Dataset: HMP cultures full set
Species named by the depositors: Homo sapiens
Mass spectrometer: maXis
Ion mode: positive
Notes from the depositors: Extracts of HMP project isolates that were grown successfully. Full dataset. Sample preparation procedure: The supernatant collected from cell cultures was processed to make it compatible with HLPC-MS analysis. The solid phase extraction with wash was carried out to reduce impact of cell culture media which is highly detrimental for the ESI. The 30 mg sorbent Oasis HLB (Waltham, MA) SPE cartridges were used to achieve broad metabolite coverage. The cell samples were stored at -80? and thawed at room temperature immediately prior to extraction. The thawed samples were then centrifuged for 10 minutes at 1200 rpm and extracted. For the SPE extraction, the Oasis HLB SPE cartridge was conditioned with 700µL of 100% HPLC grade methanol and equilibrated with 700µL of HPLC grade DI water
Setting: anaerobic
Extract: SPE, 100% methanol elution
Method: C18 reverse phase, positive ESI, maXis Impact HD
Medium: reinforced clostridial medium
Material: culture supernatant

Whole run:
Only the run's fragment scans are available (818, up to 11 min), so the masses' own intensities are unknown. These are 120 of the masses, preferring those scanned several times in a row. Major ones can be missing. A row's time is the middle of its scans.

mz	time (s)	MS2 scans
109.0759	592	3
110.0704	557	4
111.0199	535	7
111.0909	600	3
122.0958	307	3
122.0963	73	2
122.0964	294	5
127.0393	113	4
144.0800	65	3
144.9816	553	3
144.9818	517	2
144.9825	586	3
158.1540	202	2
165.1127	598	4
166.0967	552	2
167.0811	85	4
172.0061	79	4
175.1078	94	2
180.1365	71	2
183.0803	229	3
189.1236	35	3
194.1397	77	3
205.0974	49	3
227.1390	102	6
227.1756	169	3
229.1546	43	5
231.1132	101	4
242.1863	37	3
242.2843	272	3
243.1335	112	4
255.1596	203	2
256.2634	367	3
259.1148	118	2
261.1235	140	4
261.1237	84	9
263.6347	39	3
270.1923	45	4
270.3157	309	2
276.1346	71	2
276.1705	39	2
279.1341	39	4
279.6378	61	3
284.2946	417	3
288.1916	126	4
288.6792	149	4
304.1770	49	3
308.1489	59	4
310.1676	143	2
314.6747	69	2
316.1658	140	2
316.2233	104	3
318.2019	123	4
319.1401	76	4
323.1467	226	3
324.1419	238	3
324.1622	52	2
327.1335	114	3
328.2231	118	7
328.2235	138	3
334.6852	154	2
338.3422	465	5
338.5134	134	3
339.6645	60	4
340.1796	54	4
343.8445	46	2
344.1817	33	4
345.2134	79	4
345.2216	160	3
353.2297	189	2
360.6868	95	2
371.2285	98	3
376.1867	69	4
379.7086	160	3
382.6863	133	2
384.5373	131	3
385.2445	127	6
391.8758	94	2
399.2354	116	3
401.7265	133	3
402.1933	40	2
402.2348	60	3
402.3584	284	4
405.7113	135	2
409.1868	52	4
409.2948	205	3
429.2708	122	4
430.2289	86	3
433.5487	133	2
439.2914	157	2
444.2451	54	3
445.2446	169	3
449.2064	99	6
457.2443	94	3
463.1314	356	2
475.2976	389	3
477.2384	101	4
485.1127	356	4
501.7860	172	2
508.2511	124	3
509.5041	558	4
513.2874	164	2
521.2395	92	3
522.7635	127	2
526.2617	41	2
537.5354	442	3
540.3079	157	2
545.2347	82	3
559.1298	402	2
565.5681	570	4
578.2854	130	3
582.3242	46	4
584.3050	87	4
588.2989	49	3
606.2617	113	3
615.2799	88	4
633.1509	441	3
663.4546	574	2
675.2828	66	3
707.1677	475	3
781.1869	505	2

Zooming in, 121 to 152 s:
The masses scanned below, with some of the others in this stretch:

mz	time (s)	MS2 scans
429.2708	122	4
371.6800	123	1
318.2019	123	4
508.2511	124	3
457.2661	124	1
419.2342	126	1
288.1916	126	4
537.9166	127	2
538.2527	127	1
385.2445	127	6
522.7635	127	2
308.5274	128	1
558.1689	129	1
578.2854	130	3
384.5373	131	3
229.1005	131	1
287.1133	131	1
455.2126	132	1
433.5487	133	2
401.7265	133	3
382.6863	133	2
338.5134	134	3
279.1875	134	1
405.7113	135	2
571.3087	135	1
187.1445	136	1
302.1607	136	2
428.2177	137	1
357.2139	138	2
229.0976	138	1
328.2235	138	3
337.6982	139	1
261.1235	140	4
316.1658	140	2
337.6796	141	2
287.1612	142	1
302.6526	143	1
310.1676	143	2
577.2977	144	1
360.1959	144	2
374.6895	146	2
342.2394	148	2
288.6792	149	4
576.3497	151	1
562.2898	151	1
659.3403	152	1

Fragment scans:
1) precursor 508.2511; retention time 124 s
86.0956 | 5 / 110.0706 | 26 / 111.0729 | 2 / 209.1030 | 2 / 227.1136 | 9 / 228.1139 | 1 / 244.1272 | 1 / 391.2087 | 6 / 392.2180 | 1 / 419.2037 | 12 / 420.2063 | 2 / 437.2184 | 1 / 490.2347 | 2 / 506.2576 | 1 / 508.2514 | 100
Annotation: Ion C22H34N7O7+, likely [M+H]+ of C22H33N7O7; structure open. Estimated probability 0.92.
Assigned peaks: 508.2514 C22H34N7O7+ precursor | 419.2037 C19H27N6O5+ loss of C3H7NO2 | 391.2087 C18H27N6O4+ | 110.0706 C5H8N3+ | 86.0956 C5H12N+
Candidates for C22H33N7O7 [M+H]+, with the chance of each: CCC(C)C(NC(=O)CNC(=O)C1CCC(=O)N1)C(=O)NC(Cc1cnc[nH]1)C(=O)NC(C)C(=O)O (in silico), p=0.21 | not listed, p=0.79

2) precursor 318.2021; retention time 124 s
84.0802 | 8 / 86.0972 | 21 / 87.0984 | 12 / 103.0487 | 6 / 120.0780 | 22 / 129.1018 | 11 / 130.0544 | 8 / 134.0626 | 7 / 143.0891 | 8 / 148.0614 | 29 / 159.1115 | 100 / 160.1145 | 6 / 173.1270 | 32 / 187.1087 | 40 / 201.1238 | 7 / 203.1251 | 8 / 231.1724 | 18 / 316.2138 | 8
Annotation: Ion C14H28N3O5+, likely [M+H]+ of C14H27N3O5; structure open. Estimated probability 0.99.
Assigned peaks: 201.1238 C9H17N2O3+ | 187.1087 C11H13N3+• | 173.1270 C8H17N2O2+ | 159.1115 C7H15N2O2+ | 129.1018 C6H13N2O+ | 103.0487 C3H7N2O2+ | 86.0972 C5H12N+ | 84.0802 C5H10N+
Candidates for C14H27N3O5 [M+H]+, with the chance of each: Ser-Val-Ile, CCC(C)C(NC(=O)C(NC(=O)C(N)CO)C(C)C)C(=O)O, p=0.15 | Ser-Val-Leu, CC(C)CC(NC(=O)C(NC(=O)C(N)CO)C(C)C)C(=O)O, p=0.09 | Ser-Leu-Val, CC(C)CC(NC(=O)C(N)CO)C(=O)NC(C(=O)O)C(C)C, p=0.08 | not listed, p=0.68

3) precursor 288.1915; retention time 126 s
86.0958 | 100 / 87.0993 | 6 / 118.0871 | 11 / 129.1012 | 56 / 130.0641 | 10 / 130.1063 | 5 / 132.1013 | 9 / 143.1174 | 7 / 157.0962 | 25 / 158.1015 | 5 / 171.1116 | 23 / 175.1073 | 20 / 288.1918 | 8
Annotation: Ion C13H26N3O4+, likely [M+H]+ of C13H25N3O4; structure open. Estimated probability 0.99.
Assigned peaks: 288.1918 C13H26N3O4+ precursor | 175.1073 C7H15N2O3+ | 171.1116 C8H15N2O2+ | 157.0962 C7H13N2O2+ | 143.1174 C7H15N2O+ | 132.1013 C6H14NO2+ | 130.0641 C9H8N+ | 129.1012 C6H13N2O+ | 118.0871 C5H12NO2+ | 86.0958 C5H12N+
Candidates for C13H25N3O4 [M+H]+, with the chance of each: Gly-Val-Leu, CC(C)CC(NC(=O)C(NC(=O)CN)C(C)C)C(=O)O, p=0.10 | Gly-Leu-Val, CC(C)CC(NC(=O)CN)C(=O)NC(C(=O)O)C(C)C, p=0.08 | Leu-Gly-Val, CC(C)CC(N)C(=O)NCC(=O)NC(C(=O)O)C(C)C, p=0.07 | Gly-Ile-Val, CCC(C)C(NC(=O)CN)C(=O)NC(C(=O)O)C(C)C, p=0.06 | Gly-Val-Ile, CCC(C)C(NC(=O)C(NC(=O)CN)C(C)C)C(=O)O, p=0.05 | not listed, p=0.64

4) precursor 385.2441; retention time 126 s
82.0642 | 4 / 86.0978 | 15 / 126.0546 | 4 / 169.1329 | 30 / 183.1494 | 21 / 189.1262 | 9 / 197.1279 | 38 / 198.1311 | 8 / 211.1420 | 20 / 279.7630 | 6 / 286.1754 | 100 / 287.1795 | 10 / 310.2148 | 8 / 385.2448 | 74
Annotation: Ion C18H33N4O5+, likely [M+H]+ of C18H32N4O5; structure open. Estimated probability 0.97.
Assigned peaks: 385.2448 C18H33N4O5+ precursor | 286.1754 C13H24N3O4+ loss of C5H9NO | 211.1420 C11H19N2O2+ | 197.1279 C10H17N2O2+ | 189.1262 C13H17O+ | 183.1494 C10H19N2O+ | 169.1329 C9H17N2O+ | 126.0546 C6H8NO2+ | 82.0642 C5H8N+
Candidates for C18H32N4O5 [M+H]+, with the chance of each: CC(C)CC(NC(=O)C1CCCN1C(=O)C(N)C(C)C)C(=O)NCC(=O)O (in silico), p=0.15 | CCC(C)C(NC(=O)C1CCCN1C(=O)C(N)C(C)C)C(=O)NCC(=O)O (in silico), p=0.04 | not listed, p=0.81

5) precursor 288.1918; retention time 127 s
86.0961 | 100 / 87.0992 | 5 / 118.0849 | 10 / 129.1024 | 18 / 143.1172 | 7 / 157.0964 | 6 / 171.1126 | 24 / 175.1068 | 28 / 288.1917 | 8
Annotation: Ion C13H26N3O4+, likely [M+H]+ of C13H25N3O4; structure open. Estimated probability 1.00.
Assigned peaks: 288.1917 C13H26N3O4+ precursor | 175.1068 C7H15N2O3+ | 171.1126 C8H15N2O2+ | 157.0964 C7H13N2O2+ | 143.1172 C7H15N2O+ | 129.1024 C6H13N2O+ | 118.0849 C5H12NO2+ | 86.0961 C5H12N+
Candidates for C13H25N3O4 [M+H]+, with the chance of each: Gly-Val-Leu, CC(C)CC(NC(=O)C(NC(=O)CN)C(C)C)C(=O)O, p=0.10 | Gly-Leu-Val, CC(C)CC(NC(=O)CN)C(=O)NC(C(=O)O)C(C)C, p=0.08 | Leu-Gly-Val, CC(C)CC(N)C(=O)NCC(=O)NC(C(=O)O)C(C)C, p=0.07 | Gly-Ile-Val, CCC(C)C(NC(=O)CN)C(=O)NC(C(=O)O)C(C)C, p=0.06 | Gly-Val-Ile, CCC(C)C(NC(=O)C(NC(=O)CN)C(C)C)C(=O)O, p=0.05 | not listed, p=0.64

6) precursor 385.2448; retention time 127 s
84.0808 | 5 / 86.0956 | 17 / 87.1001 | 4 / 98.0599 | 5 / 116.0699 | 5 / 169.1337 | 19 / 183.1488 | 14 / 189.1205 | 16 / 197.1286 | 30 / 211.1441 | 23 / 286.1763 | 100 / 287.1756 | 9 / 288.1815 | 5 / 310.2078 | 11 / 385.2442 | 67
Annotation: Ion C18H33N4O5+, likely [M+H]+ of C18H32N4O5; structure open. Estimated probability 0.96.
Assigned peaks: 385.2442 C18H33N4O5+ precursor | 287.1756 C17H23N2O2+ | 286.1763 C13H24N3O4+ loss of C5H9NO | 211.1441 C11H19N2O2+ | 197.1286 C10H17N2O2+ | 183.1488 C10H19N2O+ | 169.1337 C9H17N2O+ | 116.0699 C5H10NO2+ | 98.0599 C5H8NO+ | 86.0956 C5H12N+ | 84.0808 C5H10N+
Candidates for C18H32N4O5 [M+H]+, with the chance of each: CC(C)CC(NC(=O)C1CCCN1C(=O)C(N)C(C)C)C(=O)NCC(=O)O (in silico), p=0.15 | CCC(C)C(NC(=O)C1CCCN1C(=O)C(N)C(C)C)C(=O)NCC(=O)O (in silico), p=0.04 | not listed, p=0.81

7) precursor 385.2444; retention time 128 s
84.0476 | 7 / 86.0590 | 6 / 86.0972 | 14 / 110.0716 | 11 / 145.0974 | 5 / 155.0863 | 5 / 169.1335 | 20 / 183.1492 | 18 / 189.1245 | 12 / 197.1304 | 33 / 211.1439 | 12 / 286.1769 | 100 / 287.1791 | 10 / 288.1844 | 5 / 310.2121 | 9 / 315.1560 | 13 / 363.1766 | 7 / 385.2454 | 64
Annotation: Ion C18H33N4O5+, likely [M+H]+ of C18H32N4O5; structure open. Estimated probability 0.96.
Assigned peaks: 385.2454 C18H33N4O5+ precursor | 310.2121 C16H28N3O3+ loss of C2H5NO2 | 211.1439 C11H19N2O2+ | 197.1304 C15H17+ | 189.1245 C11H15N3+• | 183.1492 C10H19N2O+ | 169.1335 C9H17N2O+ | 155.0863 C12H11+ | 145.0974 C6H13N2O2+ | 110.0716 C5H8N3+ | 86.0972 C5H12N+ | 86.0590 C4H8NO+
Candidates for C18H32N4O5 [M+H]+, with the chance of each: CC(C)CC(NC(=O)C1CCCN1C(=O)C(N)C(C)C)C(=O)NCC(=O)O (in silico), p=0.15 | CCC(C)C(NC(=O)C1CCCN1C(=O)C(N)C(C)C)C(=O)NCC(=O)O (in silico), p=0.04 | not listed, p=0.81

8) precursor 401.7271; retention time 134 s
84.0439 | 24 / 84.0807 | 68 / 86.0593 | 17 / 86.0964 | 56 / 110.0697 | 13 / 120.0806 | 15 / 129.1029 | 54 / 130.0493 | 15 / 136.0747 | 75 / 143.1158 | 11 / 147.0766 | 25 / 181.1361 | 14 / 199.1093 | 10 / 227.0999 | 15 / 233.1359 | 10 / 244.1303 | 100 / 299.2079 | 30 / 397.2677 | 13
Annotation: By mass alone: 130.0493 C5H8NO3+, 129.1029 C6H13N2O+, 120.0806 C8H10N+, 86.0964 C5H12N+, 86.0593 C4H8NO+, 84.0807 C5H10N+, 84.0439 C4H6NO+. No confident formula. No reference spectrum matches.

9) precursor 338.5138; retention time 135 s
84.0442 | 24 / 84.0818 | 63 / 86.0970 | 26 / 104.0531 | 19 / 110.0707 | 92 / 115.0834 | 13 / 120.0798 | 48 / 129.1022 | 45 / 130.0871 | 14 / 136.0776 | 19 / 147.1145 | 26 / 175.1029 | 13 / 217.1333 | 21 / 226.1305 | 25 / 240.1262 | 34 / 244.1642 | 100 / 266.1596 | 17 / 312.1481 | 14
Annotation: By mass alone: 130.0871 C6H12NO2+, 86.0970 C5H12N+, 84.0442 C4H6NO+. No confident formula. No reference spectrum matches.

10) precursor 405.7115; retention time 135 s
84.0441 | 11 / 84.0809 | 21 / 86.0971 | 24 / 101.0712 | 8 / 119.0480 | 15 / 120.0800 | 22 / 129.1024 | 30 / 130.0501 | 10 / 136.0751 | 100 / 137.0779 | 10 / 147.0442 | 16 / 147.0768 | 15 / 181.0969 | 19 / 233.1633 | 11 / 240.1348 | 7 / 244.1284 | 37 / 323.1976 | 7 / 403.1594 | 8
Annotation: By mass alone: 130.0501 C5H8NO3+, 120.0800 C8H10N+, 101.0712 C4H9N2O+, 86.0971 C5H12N+, 84.0809 C5H10N+, 84.0441 C4H6NO+. No confident formula. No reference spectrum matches.

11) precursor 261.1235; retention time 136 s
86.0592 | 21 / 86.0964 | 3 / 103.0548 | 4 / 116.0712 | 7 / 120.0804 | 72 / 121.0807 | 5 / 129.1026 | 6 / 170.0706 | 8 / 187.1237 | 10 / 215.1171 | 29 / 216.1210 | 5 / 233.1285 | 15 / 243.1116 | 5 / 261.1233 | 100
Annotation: Composition C14H17N2O3+; not identified further. Estimated probability 1.00.
Assigned peaks: 261.1233 C14H17N2O3+ precursor | 243.1116 C14H15N2O2+ loss of H2O | 233.1285 C13H17N2O2+ loss of CO | 215.1171 C13H15N2O+ loss of CH2O2 | 187.1237 C12H15N2+ loss of C2H2O3 | 129.1026 C6H13N2O+ | 120.0804 C8H10N+ | 116.0712 C5H10NO2+ | 103.0548 C8H7+ | 86.0964 C5H12N+ | 86.0592 C4H8NO+

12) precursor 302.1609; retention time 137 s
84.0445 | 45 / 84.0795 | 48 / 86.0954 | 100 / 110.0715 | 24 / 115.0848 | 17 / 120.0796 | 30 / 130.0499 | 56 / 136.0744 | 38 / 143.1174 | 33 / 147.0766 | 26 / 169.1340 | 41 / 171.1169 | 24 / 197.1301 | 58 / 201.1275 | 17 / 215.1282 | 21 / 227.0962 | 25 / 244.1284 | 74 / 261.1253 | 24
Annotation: By mass alone: 171.1169 C13H15+, 169.1340 C9H17N2O+, 130.0499 C5H8NO3+, 86.0954 C5H12N+, 84.0795 C5H10N+, 84.0445 C4H6NO+. No confident formula. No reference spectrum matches.

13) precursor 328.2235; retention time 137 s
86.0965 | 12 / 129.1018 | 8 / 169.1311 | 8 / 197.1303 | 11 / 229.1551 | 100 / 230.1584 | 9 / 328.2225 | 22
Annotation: Ion C16H30N3O4+, likely [M+H]+ of C16H29N3O4; structure open. Estimated probability 0.98.
Assigned peaks: 328.2225 C16H30N3O4+ precursor | 229.1551 C11H21N2O3+ loss of C5H9NO | 129.1018 C6H13N2O+ | 86.0965 C5H12N+
Candidates for C16H29N3O4 [M+H]+, with the chance of each: Diprotin B, CC(C)CC(NC(=O)C1CCCN1C(=O)C(N)C(C)C)C(=O)O, p=0.44 | CCC(C)C(NC(=O)C1CCCN1C(=O)C(N)C(C)C)C(=O)O, p=0.30 | not listed, p=0.26

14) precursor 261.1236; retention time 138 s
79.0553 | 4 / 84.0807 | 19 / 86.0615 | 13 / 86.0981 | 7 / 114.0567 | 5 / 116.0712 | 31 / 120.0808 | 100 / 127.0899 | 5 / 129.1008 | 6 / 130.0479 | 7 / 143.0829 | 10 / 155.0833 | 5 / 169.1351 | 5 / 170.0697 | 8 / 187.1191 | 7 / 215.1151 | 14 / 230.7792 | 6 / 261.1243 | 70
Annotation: Ion C14H17N2O3+, likely [M+H]+ of C14H16N2O3; structure open. A better scan would help confirm this. Estimated probability 0.84.
Assigned peaks: 261.1243 C14H17N2O3+ precursor | 129.1008 C6H13N2O+ | 120.0808 C8H10N+ | 116.0712 C5H10NO2+ | 84.0807 C5H10N+
Candidates for C14H16N2O3 [M+H]+, with the chance of each: cyclo(Phe-4-Hyp), O=C1C(Cc2ccccc2)N=C(O)C2CC(O)CN12, p=0.45 | cyclo(-L-Phe-D-6-Hyp), O=C1C(Cc2ccccc2)N=C(O)C2(O)CCCN12, p=0.21 | 3S-hydroxylcyclo(S-Pro-S-Phe), O=C1NC(Cc2ccccc2)C(=O)N2C(O)CCC12, p=0.06 | O=C1NC(Cc2ccccc2)C(=O)N2CCC(O)C12, p=0.04 | not listed, p=0.24

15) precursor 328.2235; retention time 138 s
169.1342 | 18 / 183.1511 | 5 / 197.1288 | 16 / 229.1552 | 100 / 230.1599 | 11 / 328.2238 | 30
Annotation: Ion C16H30N3O4+, likely [M+H]+ of C16H29N3O4; structure open. Estimated probability 0.98.
Assigned peaks: 328.2238 C16H30N3O4+ precursor | 229.1552 C11H21N2O3+ loss of C5H9NO | 197.1288 C10H17N2O2+ | 169.1342 C9H17N2O+
Candidates for C16H29N3O4 [M+H]+, with the chance of each: Diprotin B, CC(C)CC(NC(=O)C1CCCN1C(=O)C(N)C(C)C)C(=O)O, p=0.50 | CCC(C)C(NC(=O)C1CCCN1C(=O)C(N)C(C)C)C(=O)O, p=0.31 | not listed, p=0.19

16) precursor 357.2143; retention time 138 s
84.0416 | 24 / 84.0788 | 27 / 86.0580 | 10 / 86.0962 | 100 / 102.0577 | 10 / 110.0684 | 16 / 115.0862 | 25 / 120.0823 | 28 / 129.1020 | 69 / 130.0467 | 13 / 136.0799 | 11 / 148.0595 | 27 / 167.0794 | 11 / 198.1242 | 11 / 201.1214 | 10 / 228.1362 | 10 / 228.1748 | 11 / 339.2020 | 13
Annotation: Ion C16H29N4O5+, likely [M+H]+ of C16H28N4O5; structure open. A better scan would help confirm this. Estimated probability 0.81.
Assigned peaks: 339.2020 C16H27N4O4+ loss of H2O | 201.1214 C9H17N2O3+ | 148.0595 C5H10NO4+ | 129.1020 C6H13N2O+ | 115.0862 C5H11N2O+ | 86.0962 C5H12N+

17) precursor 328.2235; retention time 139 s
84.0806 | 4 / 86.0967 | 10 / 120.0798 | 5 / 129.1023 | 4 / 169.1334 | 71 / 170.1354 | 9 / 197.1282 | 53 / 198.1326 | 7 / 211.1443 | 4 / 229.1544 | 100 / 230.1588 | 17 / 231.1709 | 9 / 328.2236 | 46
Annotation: Ion C16H30N3O4+, likely [M+H]+ of C16H29N3O4; structure open. Estimated probability 0.97. Likely class: Carboxylic acids and derivatives.
Assigned peaks: 328.2236 C16H30N3O4+ precursor | 231.1709 C11H23N2O3+ loss of C5H7NO | 229.1544 C11H21N2O3+ loss of C5H9NO | 211.1443 C11H19N2O2+ | 197.1282 C10H17N2O2+ | 169.1334 C9H17N2O+ | 129.1023 C6H13N2O+ | 120.0798 C8H10N+ | 86.0967 C5H12N+ | 84.0806 C5H10N+
Candidates for C16H29N3O4 [M+H]+, with the chance of each: Diprotin B, CC(C)CC(NC(=O)C1CCCN1C(=O)C(N)C(C)C)C(=O)O, p=0.44 | CCC(C)C(NC(=O)C1CCCN1C(=O)C(N)C(C)C)C(=O)O, p=0.30 | not listed, p=0.26

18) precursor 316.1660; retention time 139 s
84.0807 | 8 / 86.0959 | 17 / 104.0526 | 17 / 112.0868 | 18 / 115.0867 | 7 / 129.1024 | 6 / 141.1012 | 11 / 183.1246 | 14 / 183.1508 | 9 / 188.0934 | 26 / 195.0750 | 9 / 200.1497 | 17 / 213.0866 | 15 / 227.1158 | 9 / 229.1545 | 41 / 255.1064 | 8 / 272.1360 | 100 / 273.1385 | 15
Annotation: By mass alone: 115.0867 C5H11N2O+, 86.0959 C5H12N+, 84.0807 C5H10N+. No confident formula. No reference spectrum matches.

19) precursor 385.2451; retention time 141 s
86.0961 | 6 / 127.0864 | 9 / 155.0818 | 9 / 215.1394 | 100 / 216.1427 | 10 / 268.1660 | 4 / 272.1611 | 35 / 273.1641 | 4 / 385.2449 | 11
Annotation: Ion C18H33N4O5+, likely [M+H]+ of C18H32N4O5; structure open. Estimated probability 0.99.
Assigned peaks: 385.2449 C18H33N4O5+ precursor | 268.1660 C13H22N3O3+ | 215.1394 C10H19N2O3+ | 155.0818 C7H11N2O2+ | 127.0864 C6H11N2O+ | 86.0961 C5H12N+
Candidates for C18H32N4O5 [M+H]+, with the chance of each: CCC(C)C(N)C(=O)NCC(=O)N1CCCC1C(=O)NC(C(=O)O)C(C)C (in silico), p=0.11 | CC(C)CC(N)C(=O)NCC(=O)N1CCCC1C(=O)NC(C(=O)O)C(C)C (in silico), p=0.11 | not listed, p=0.78

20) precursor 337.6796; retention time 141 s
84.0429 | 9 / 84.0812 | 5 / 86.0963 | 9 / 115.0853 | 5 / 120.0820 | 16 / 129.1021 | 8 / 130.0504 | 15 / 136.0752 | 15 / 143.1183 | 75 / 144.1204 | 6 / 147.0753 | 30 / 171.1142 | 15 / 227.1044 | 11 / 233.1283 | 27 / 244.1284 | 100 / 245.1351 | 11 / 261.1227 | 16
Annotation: By mass alone: 115.0853 C5H11N2O+, 86.0963 C5H12N+. No confident formula. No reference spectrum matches.

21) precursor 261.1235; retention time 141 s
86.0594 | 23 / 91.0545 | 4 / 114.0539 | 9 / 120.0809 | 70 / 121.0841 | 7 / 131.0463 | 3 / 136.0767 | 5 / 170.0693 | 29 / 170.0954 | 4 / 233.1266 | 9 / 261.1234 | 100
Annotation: Tentative: cyclo(Phe-4-Hyp) (C14H16N2O3, [M+H]+), O=C1NC(Cc2ccccc2)C(=O)N2CC(O)CC12, or a close isomer.
Assigned peaks: 261.1234 C14H17N2O3+ precursor | 233.1266 C13H17N2O2+ loss of CO | 170.0693 C7H10N2O3+• | 120.0809 C8H10N+ | 114.0539 C5H8NO2+

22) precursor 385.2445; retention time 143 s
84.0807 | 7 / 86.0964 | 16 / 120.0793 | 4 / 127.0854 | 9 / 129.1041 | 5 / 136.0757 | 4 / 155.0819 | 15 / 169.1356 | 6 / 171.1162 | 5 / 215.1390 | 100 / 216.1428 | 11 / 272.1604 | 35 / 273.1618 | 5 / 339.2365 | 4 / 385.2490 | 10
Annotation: Ion C18H33N4O5+, likely [M+H]+ of C18H32N4O5; structure open. Estimated probability 0.96.
Assigned peaks: 339.2365 C17H31N4O3+ loss of CH2O2 | 272.1604 C12H22N3O4+ | 215.1390 C10H19N2O3+ | 171.1162 C13H15+ | 155.0819 C7H11N2O2+ | 136.0757 C8H10NO+ | 127.0854 C6H11N2O+ | 120.0793 C8H10N+ | 86.0964 C5H12N+ | 84.0807 C5H10N+
Candidates for C18H32N4O5 [M+H]+, with the chance of each: CCC(C)C(N)C(=O)NCC(=O)N1CCCC1C(=O)NC(C(=O)O)C(C)C (in silico), p=0.11 | CC(C)CC(N)C(=O)NCC(=O)N1CCCC1C(=O)NC(C(=O)O)C(C)C (in silico), p=0.11 | not listed, p=0.78

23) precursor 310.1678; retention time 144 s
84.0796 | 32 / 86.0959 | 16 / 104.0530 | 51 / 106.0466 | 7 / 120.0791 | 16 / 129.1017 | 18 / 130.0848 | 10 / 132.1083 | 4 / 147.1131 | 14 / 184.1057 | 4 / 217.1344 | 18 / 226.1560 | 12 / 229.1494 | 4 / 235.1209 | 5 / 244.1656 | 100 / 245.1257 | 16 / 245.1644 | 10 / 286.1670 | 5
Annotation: By mass alone: 86.0959 C5H12N+, 84.0796 C5H10N+. No confident formula. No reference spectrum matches.

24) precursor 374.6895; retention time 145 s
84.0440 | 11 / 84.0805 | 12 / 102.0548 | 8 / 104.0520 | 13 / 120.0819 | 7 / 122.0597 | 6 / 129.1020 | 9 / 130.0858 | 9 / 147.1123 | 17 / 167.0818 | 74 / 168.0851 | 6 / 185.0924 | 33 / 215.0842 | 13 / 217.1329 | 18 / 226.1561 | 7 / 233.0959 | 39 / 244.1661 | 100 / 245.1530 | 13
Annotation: By mass alone: 102.0548 C4H8NO2+, 84.0805 C5H10N+, 84.0440 C4H6NO+. No confident formula. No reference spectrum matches.

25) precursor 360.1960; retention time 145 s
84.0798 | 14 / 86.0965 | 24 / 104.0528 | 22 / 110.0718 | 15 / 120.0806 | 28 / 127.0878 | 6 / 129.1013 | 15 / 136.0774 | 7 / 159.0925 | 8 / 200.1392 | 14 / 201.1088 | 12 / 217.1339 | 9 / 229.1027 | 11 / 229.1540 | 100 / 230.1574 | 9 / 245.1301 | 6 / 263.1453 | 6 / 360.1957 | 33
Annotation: Ion C16H30N3O4S+, likely [M+H]+ of C16H29N3O4S; structure open. Estimated probability 0.90.
Assigned peaks: 360.1957 C16H30N3O4S+ precursor | 245.1301 C11H21N2O2S+ | 229.1540 C11H21N2O3+ | 229.1027 C15H17S+ | 217.1339 C13H17N2O+ | 200.1392 C9H18N3O2+ | 136.0774 C5H14NOS+ | 129.1013 C6H13N2O+ | 120.0806 C8H10N+ | 110.0718 C5H8N3+ | 104.0528 C4H10NS+ | 86.0965 C5H12N+ | 84.0798 C5H10N+
Candidates for C16H29N3O4S [M+H]+, with the chance of each: Met-Pro-Ile, CCC(C)C(NC(=O)C1CCCN1C(=O)C(N)CCSC)C(=O)O, p=0.10 | Met-Pro-Leu, CSCCC(N)C(=O)N1CCCC1C(=O)NC(CC(C)C)C(=O)O, p=0.05 | not listed, p=0.85

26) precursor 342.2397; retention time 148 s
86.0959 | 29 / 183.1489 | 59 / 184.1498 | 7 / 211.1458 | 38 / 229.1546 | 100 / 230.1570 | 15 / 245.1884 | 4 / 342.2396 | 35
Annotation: [M+H]+ of C17H31N3O4: diprotin A, CCC(C)C(N)C(=O)N1CCCC1C(=O)NC(C(=O)O)C(C)CC, or an isomer much like it. Estimated probability 0.96.
Assigned peaks: 342.2396 C17H32N3O4+ precursor | 229.1546 C11H21N2O3+ | 183.1489 C10H19N2O+ | 86.0959 C5H12N+
Candidates for C17H31N3O4 [M+H]+, with the chance of each: diprotin A, CCC(C)C(N)C(=O)N1CCCC1C(=O)NC(C(=O)O)C(C)CC, p=0.19 | Leu-Pro-Ile, CCC(C)C(NC(=O)C1CCCN1C(=O)C(N)CC(C)C)C(=O)O, p=0.07 | Ile-Pro-Leu, CCC(C)C(N)C(=O)N1CCCC1C(=O)NC(CC(C)C)C(=O)O, p=0.06 | Leu-Pro-Leu, CC(C)CC(N)C(=O)N1CCCC1C(=O)NC(CC(C)C)C(=O)O, p=0.05 | not listed, p=0.63

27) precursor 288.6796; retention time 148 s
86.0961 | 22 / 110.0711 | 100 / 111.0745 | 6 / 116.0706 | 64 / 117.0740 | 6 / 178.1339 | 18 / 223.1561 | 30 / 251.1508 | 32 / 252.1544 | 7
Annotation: By mass alone: 86.0961 C5H12N+. No confident formula. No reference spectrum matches.

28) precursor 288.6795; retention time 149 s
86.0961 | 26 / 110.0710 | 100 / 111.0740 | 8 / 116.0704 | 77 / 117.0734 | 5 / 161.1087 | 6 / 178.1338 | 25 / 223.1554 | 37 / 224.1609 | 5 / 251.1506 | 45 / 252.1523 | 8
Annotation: By mass alone: 86.0961 C5H12N+. No confident formula. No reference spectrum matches.

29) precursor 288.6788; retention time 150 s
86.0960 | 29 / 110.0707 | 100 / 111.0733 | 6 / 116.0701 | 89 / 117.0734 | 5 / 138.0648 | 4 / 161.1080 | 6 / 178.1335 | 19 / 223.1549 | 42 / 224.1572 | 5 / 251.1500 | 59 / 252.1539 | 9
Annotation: By mass alone: 86.0960 C5H12N+. No confident formula. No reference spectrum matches.

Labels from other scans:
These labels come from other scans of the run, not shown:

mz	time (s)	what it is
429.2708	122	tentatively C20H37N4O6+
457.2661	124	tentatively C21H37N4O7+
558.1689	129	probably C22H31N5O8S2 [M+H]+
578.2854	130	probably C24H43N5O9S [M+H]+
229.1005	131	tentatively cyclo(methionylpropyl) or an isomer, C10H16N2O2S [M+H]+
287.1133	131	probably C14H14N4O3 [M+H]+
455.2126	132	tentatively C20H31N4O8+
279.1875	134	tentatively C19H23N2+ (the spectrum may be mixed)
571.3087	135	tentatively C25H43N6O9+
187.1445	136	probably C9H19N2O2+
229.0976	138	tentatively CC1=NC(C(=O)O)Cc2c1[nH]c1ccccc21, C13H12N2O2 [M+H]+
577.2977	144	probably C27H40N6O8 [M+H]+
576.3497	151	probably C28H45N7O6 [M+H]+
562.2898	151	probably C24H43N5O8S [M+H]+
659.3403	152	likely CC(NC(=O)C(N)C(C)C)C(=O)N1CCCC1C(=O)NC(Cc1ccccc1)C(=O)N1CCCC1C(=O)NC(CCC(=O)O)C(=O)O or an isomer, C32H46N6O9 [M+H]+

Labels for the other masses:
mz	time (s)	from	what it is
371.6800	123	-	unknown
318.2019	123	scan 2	probably C14H27N3O5 [M+H]+
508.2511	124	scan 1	probably C22H33N7O7 [M+H]+
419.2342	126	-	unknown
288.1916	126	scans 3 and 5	probably C13H25N3O4 [M+H]+
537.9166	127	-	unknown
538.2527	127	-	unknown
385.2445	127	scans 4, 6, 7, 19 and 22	probably C18H32N4O5 [M+H]+
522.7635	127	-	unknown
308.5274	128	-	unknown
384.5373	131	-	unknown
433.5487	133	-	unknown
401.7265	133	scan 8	unknown
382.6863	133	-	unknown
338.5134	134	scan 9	unknown
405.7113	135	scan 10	unknown
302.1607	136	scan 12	unknown
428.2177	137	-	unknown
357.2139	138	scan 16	probably C16H28N4O5 [M+H]+
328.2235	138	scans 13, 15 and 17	probably C16H29N3O4 [M+H]+
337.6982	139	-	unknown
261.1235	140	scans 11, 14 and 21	tentatively cyclo(Phe-4-Hyp) or an isomer, C14H16N2O3 [M+H]+
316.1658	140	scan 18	unknown
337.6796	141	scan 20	unknown
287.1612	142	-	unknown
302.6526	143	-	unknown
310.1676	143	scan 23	unknown
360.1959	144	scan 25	probably C16H29N3O4S [M+H]+
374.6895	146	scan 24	unknown
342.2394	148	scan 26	diprotin A or an isomer, C17H31N3O4 [M+H]+
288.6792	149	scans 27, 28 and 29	unknown